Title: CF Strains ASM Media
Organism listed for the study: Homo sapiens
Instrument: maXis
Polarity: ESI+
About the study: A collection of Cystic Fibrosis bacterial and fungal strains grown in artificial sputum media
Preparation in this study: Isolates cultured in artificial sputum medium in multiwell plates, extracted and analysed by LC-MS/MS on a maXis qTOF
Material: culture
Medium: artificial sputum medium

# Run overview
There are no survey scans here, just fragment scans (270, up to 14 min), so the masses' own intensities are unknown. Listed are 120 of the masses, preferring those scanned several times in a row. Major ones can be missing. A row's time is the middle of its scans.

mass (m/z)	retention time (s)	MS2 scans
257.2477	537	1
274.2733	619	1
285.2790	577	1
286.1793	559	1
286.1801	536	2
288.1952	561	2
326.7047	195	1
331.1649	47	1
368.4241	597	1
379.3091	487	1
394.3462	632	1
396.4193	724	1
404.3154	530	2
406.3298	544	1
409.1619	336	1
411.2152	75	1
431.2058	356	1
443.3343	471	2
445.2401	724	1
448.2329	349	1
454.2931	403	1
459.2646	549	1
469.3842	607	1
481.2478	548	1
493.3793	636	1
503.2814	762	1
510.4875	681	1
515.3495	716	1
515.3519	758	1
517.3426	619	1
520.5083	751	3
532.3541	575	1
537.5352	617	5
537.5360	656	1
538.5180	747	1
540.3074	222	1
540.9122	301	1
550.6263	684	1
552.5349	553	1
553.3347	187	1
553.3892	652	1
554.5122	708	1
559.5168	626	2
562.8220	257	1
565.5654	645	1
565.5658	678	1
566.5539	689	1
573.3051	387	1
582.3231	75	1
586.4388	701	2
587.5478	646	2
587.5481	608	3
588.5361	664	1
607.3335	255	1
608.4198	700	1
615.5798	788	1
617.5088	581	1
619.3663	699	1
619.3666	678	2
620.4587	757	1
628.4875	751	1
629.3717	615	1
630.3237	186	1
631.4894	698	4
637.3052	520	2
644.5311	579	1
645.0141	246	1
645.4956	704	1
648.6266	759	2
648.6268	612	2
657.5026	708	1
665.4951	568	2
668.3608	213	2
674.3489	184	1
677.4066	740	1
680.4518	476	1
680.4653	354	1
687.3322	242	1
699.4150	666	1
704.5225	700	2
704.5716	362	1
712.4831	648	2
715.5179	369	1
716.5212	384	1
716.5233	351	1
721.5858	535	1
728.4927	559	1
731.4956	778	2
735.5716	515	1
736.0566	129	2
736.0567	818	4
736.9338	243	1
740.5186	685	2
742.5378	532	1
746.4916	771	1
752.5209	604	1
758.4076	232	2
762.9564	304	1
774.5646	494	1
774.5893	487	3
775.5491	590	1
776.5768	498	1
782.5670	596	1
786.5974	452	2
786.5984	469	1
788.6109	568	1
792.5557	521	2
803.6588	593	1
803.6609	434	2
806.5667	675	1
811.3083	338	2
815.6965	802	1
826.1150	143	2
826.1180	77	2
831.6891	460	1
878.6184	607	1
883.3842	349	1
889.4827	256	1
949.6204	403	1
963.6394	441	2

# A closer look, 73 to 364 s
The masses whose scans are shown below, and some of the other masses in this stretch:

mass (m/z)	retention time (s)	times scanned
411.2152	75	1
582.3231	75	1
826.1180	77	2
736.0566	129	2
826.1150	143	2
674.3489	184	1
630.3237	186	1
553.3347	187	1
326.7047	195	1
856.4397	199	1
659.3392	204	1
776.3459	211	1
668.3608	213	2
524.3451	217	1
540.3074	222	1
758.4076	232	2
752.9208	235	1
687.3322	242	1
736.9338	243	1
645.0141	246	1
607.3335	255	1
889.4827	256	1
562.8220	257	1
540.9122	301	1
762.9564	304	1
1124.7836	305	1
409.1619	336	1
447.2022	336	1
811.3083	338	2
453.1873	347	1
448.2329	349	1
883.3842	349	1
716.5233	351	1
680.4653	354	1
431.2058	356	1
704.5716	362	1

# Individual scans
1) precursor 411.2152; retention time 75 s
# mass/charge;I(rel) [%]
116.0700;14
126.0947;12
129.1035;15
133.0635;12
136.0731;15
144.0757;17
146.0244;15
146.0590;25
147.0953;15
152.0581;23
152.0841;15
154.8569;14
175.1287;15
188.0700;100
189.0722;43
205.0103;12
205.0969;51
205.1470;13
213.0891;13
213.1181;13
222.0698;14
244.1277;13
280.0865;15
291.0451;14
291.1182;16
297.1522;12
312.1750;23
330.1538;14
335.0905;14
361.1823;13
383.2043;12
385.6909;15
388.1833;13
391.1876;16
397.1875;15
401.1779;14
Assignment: Low-mass fragments fit 144.0757 C5H10N3O2+, 129.1035 C6H13N2O+, 116.0700 C5H10NO2+.

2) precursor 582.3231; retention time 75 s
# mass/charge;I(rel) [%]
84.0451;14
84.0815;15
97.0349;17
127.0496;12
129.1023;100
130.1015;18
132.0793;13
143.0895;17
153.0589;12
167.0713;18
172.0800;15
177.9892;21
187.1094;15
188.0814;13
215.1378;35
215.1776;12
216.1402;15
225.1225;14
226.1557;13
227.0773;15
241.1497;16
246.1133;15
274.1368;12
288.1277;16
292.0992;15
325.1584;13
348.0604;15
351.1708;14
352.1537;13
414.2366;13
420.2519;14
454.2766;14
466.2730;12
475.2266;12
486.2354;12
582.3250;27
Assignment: Low-mass fragments fit 84.0815 C5H10N+, 84.0451 C4H6NO+. Commonly read as 84.0815 (lysine or pipecolate immonium), though other structures fit.

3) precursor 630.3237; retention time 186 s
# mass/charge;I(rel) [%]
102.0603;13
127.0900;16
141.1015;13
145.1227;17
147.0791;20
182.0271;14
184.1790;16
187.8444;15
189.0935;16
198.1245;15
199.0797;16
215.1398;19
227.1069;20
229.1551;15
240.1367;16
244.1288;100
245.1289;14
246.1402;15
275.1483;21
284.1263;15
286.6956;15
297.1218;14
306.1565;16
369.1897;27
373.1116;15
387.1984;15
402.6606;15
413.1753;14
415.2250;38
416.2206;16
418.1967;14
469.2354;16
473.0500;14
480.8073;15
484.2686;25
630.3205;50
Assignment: Best ion formula, uncertain: C30H44N7O8+. The call may need more than this one scan. Confidence 0.56.
Chance of each structure for C30H43N7O8 [M+H]+: NCCCCC(NC(=O)C1CCC(=O)N1)C(=O)NC(Cc1ccccc1)C(=O)N1CCCC1C(=O)NC(CCC(N)=O)C(=O)O (in silico) (11%); something else (89%)
Annotated peaks: 141.1015 = C7H13N2O+; 145.1227 = C8H17O2+; 198.1245 = C9H16N3O2+; 215.1398 = C10H19N2O3+; 227.1069 = C15H15O2+; 229.1551 = C11H21N2O3+; 245.1289 = C14H17N2O2+; 630.3205 = precursor

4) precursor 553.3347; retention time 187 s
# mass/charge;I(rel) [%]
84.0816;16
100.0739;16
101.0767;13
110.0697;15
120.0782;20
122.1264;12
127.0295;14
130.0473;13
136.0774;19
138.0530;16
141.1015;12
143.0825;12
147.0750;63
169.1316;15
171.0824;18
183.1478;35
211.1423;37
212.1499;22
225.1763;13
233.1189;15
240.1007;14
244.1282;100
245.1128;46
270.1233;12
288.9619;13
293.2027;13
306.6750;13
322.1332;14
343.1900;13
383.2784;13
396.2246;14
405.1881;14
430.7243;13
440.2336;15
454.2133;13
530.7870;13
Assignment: C26H45N6O7+; most likely C26H44N6O7 as [M+H]+. No structure assigned. A better scan would help confirm this. Confidence 0.92.
Chance of each structure for C26H44N6O7 [M+H]+: CC(C)CC(N)C(=O)N1CCCC1C(=O)NC(C(=O)N1CCCC1C(=O)NC(CCC(N)=O)C(=O)O)C(C)C (48%); CCC(C)C(N)C(=O)N1CCCC1C(=O)NC(C(=O)N1CCCC1C(=O)NC(CCC(N)=O)C(=O)O)C(C)C (in silico) (6%); something else (46%)
Annotated peaks: 84.0816 = C5H10N+; 141.1015 = C7H13N2O+; 143.0825 = C6H11N2O2+; 212.1499 = C9H18N5O+; 233.1189 = C14H17O3+; 244.1282 = C10H18N3O4+; 270.1233 = C15H16N3O2+; 293.2027 = C20H25N2+; 322.1332 = C10H20N5O7+; 343.1900 = C21H27O4+; 396.2246 = C18H30N5O5+; 405.1881 = C22H29O7+

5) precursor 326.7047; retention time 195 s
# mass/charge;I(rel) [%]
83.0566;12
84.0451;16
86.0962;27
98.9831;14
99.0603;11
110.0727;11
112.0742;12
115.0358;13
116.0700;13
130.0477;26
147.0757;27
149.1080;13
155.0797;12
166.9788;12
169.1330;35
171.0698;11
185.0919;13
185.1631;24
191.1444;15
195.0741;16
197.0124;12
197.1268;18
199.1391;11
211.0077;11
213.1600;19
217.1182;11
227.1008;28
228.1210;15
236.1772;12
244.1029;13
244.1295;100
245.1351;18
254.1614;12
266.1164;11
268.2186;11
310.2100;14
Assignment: Low-mass fragments fit 116.0700 C5H10NO2+, 86.0962 C5H12N+, 84.0451 C4H6NO+. Commonly read as 86.0962 (leucine or isoleucine immonium), 84.0451 (glutamate or glutamine fragment), though other structures fit.

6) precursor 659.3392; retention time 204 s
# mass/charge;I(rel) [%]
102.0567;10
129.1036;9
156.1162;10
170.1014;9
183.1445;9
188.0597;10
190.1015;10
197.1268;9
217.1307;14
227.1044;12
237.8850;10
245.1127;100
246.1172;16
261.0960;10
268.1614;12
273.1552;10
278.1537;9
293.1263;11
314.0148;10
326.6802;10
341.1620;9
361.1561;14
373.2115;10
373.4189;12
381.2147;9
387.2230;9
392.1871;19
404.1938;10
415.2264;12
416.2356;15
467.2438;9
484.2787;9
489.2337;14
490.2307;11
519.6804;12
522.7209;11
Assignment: Low-mass fragments fit 129.1036 C6H13N2O+.

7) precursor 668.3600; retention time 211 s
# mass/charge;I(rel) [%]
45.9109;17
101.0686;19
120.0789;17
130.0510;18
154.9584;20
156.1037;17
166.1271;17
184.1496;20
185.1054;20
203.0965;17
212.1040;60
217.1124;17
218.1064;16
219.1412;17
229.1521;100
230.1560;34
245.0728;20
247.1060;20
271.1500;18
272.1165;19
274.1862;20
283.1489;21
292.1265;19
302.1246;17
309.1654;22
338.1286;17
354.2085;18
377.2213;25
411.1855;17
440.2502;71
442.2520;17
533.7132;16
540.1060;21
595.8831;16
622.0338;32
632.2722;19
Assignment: C30H50N7O10+; most likely C30H49N7O10 as [M+H]+. No structure assigned. Confidence 0.92. Class: Peptidomimetics. A better scan would help confirm this.
Annotated peaks: 130.0510 = C5H8NO3+; 212.1040 = C9H14N3O3+; 274.1862 = C11H24N5O3+; 292.1265 = C9H18N5O6+; 377.2213 = C19H29N4O4+

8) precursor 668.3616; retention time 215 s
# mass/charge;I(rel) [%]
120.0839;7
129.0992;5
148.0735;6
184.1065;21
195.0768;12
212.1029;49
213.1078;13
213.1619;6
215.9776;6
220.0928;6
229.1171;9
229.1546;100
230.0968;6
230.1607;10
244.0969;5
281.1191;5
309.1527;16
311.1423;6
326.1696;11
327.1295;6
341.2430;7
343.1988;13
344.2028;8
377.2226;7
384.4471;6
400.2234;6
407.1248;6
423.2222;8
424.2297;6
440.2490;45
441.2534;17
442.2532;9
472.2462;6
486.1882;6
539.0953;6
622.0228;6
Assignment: C30H50N7O10+; most likely C30H49N7O10 as [M+H]+. No structure assigned. Confidence 0.94.
Annotated peaks: 195.0768 = C9H11N2O3+; 212.1029 = C9H14N3O3+; 229.1546 = C11H21N2O3+; 244.0969 = C14H14NO3+; 400.2234 = C22H30N3O4+; 472.2462 = C25H34N3O6+

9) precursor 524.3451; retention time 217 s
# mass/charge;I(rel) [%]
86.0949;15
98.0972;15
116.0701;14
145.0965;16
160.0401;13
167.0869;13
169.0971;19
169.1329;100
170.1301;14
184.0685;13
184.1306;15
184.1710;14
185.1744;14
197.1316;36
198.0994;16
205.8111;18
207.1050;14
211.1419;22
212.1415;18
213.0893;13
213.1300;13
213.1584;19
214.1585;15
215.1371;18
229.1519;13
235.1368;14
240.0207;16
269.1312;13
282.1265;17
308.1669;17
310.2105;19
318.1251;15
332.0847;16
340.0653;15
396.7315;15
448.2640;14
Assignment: Low-mass fragments fit 145.0965 C6H13N2O2+, 116.0701 C5H10NO2+, 98.0972 C6H12N+.

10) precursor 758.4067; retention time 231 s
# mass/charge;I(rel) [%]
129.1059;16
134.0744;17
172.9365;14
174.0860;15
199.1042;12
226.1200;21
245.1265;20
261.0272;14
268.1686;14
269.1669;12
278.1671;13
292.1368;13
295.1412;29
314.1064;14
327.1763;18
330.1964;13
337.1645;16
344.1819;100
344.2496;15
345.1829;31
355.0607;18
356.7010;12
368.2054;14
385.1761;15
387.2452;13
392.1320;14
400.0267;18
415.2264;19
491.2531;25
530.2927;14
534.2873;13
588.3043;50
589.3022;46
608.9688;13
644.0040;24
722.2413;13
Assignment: C37H56N7O10+; most likely C37H55N7O10 as [M+H]+. No structure assigned. A better scan would help confirm this. Confidence 0.81.
Chance of each structure for C37H55N7O10 [M+H]+: CC(NC(=O)C(N)C(C)C)C(=O)N1CCCC1C(=O)NC(Cc1ccccc1)C(=O)N1CCCC1C(=O)NC(CCC(=O)O)C(=O)NC(C(=O)O)C(C)C (in silico) (16%); something else (84%)
Annotated peaks: 199.1042 = C4H15N4O5+; 268.1686 = C18H22NO+; 269.1669 = C17H21N2O+

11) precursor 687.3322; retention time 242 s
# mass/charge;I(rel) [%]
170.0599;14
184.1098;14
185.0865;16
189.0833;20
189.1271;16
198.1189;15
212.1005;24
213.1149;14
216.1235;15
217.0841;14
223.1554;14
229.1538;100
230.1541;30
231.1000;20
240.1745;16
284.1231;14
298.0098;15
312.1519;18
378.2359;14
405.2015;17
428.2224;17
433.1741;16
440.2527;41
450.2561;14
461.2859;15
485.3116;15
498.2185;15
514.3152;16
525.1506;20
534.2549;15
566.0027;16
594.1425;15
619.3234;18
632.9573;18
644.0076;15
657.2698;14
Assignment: Unassigned.

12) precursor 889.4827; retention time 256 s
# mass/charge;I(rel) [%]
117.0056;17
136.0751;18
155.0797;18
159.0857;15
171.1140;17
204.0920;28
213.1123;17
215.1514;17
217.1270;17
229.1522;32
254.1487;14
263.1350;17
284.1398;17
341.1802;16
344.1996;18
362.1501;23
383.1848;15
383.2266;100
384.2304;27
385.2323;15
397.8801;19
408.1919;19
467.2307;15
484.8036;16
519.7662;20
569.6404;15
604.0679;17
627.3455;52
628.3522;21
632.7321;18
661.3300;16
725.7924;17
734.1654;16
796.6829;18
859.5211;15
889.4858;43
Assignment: Best ion formula, uncertain: C46H65N8O10+. Confidence 0.73.
Annotated peaks: 136.0751 = C8H10NO+; 171.1140 = C8H15N2O2+; 215.1514 = C9H19N4O2+; 284.1398 = C16H18N3O2+; 889.4858 = precursor

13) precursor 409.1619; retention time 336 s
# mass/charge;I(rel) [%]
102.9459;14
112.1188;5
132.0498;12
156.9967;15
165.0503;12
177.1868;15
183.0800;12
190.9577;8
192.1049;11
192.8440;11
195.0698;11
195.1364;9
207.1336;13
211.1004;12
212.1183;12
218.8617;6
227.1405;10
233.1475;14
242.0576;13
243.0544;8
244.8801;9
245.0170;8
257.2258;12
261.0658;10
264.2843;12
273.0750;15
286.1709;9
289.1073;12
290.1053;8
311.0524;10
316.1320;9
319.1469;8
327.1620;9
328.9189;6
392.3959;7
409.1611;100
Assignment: Best ion formula, uncertain: C22H26NaO6+. A better scan would help confirm this.

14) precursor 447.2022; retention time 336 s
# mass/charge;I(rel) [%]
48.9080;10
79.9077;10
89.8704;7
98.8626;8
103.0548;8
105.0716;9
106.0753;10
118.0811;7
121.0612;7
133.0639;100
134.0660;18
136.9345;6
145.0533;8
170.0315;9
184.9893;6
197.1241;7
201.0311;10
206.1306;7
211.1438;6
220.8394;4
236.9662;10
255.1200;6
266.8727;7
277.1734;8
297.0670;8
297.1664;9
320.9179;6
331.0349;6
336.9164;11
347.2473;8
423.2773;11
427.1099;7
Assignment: Best ion formula, uncertain: C24H31O8+. Confidence 0.69.
Annotated peaks: 103.0548 = C8H7+; 133.0639 = C9H9O+; 297.1664 = C23H21+

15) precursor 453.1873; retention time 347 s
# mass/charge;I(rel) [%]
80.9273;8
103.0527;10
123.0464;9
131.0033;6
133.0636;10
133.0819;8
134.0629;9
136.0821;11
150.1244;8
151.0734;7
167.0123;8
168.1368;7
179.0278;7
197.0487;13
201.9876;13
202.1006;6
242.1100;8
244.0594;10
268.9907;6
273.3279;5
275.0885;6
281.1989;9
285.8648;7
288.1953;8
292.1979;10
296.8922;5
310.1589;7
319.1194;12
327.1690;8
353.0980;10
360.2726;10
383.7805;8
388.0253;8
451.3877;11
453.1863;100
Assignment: Best ion formula, uncertain: C24H30NaO7+. A better scan would help confirm this.

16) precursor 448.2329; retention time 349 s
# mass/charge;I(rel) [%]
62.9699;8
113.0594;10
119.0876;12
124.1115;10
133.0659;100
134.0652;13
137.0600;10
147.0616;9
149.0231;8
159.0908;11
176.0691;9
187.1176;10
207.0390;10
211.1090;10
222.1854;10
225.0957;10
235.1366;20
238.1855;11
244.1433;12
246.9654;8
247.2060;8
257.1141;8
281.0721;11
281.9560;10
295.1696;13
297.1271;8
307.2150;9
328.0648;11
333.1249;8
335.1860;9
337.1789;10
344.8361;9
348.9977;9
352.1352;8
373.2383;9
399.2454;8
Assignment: Best ion formula, uncertain: C24H34NO7+. This ion alone may not settle the call. Confidence 0.71.
Annotated peaks: 113.0594 = C6H9O2+; 124.1115 = C8H14N+; 133.0659 = C9H9O+; 137.0600 = C8H9O2+; 149.0231 = C8H5O3+; 176.0691 = C10H10NO2+; 222.1854 = C14H24NO+; 225.0957 = C8H17O7+; 247.2060 = C17H27O+; 295.1696 = C20H23O2+; 335.1860 = C19H27O5+; 337.1789 = C22H25O3+; 373.2383 = C23H33O4+

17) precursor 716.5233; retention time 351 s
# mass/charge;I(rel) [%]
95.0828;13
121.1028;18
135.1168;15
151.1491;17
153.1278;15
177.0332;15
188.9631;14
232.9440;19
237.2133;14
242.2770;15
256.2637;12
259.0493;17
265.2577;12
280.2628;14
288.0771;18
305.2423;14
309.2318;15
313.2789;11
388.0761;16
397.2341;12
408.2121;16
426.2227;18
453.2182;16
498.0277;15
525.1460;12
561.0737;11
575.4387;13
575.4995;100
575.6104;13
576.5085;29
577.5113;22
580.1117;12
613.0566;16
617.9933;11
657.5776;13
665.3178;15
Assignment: phosphatidylethanolamine; PE 34:2; C39H74NO8P; [M+H]+.
Annotated peaks: 135.1168 = C10H15+; 151.1491 = C11H19+; 153.1278 = C10H17O+; 256.2637 = C16H34NO+; 280.2628 = C18H34NO+; 288.0771 = C15H15NO3P+; 397.2341 = C18H38O7P+; 408.2121 = C18H35NO7P+; 426.2227 = C18H37NO8P+; 576.5085 = C33H71NO4P+

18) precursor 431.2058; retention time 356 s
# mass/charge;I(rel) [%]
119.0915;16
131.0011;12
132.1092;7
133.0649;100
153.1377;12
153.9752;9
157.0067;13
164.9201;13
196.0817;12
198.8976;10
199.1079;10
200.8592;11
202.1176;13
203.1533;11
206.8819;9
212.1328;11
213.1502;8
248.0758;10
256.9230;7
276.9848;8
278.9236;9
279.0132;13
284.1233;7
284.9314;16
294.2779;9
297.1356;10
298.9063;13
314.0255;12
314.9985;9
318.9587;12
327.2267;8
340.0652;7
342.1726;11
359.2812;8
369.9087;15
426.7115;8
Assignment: Best ion formula, uncertain: C24H31O7+. A better scan would help confirm this. Much of the strong signal is not assigned to this ion.

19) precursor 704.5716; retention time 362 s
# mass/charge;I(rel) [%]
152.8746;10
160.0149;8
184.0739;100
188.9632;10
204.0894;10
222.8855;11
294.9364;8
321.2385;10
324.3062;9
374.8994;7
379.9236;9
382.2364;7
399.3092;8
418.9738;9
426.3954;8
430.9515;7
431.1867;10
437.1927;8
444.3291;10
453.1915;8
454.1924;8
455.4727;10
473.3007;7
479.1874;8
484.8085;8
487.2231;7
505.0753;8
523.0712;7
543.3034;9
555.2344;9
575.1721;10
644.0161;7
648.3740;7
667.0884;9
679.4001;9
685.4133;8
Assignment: Probably SM 33:2;O2, C38H75N2O6P, as [M+NH4]+. Confidence 0.75.
Annotated peaks: 184.0739 = C5H15NO4P+

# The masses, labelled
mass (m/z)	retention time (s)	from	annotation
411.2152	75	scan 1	unassigned
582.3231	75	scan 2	unassigned
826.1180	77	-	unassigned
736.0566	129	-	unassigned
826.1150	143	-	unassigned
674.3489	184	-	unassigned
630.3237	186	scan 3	tentatively C30H44N7O8+
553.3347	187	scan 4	probably C26H44N6O7 [M+H]+
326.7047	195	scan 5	unassigned
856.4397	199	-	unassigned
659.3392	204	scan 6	unassigned
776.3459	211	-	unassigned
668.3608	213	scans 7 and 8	probably C30H49N7O10 [M+H]+
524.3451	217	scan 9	unassigned
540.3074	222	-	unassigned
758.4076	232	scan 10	probably C37H55N7O10 [M+H]+
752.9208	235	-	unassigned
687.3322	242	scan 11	unassigned
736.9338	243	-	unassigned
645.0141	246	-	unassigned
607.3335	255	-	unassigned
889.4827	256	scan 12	tentatively C46H65N8O10+
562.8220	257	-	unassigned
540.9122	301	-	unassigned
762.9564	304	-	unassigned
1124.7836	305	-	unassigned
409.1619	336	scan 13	tentatively C22H26NaO6+
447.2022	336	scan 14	tentatively C24H31O8+
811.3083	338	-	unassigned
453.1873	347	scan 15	tentatively C24H30NaO7+
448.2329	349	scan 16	tentatively C24H34NO7+
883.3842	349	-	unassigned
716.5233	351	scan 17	PE 34:2, C39H74NO8P [M+H]+
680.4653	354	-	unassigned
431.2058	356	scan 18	tentatively C24H31O7+ (the spectrum may be mixed)
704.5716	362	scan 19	likely SM 33:2;O2, C38H75N2O6P [M+NH4]+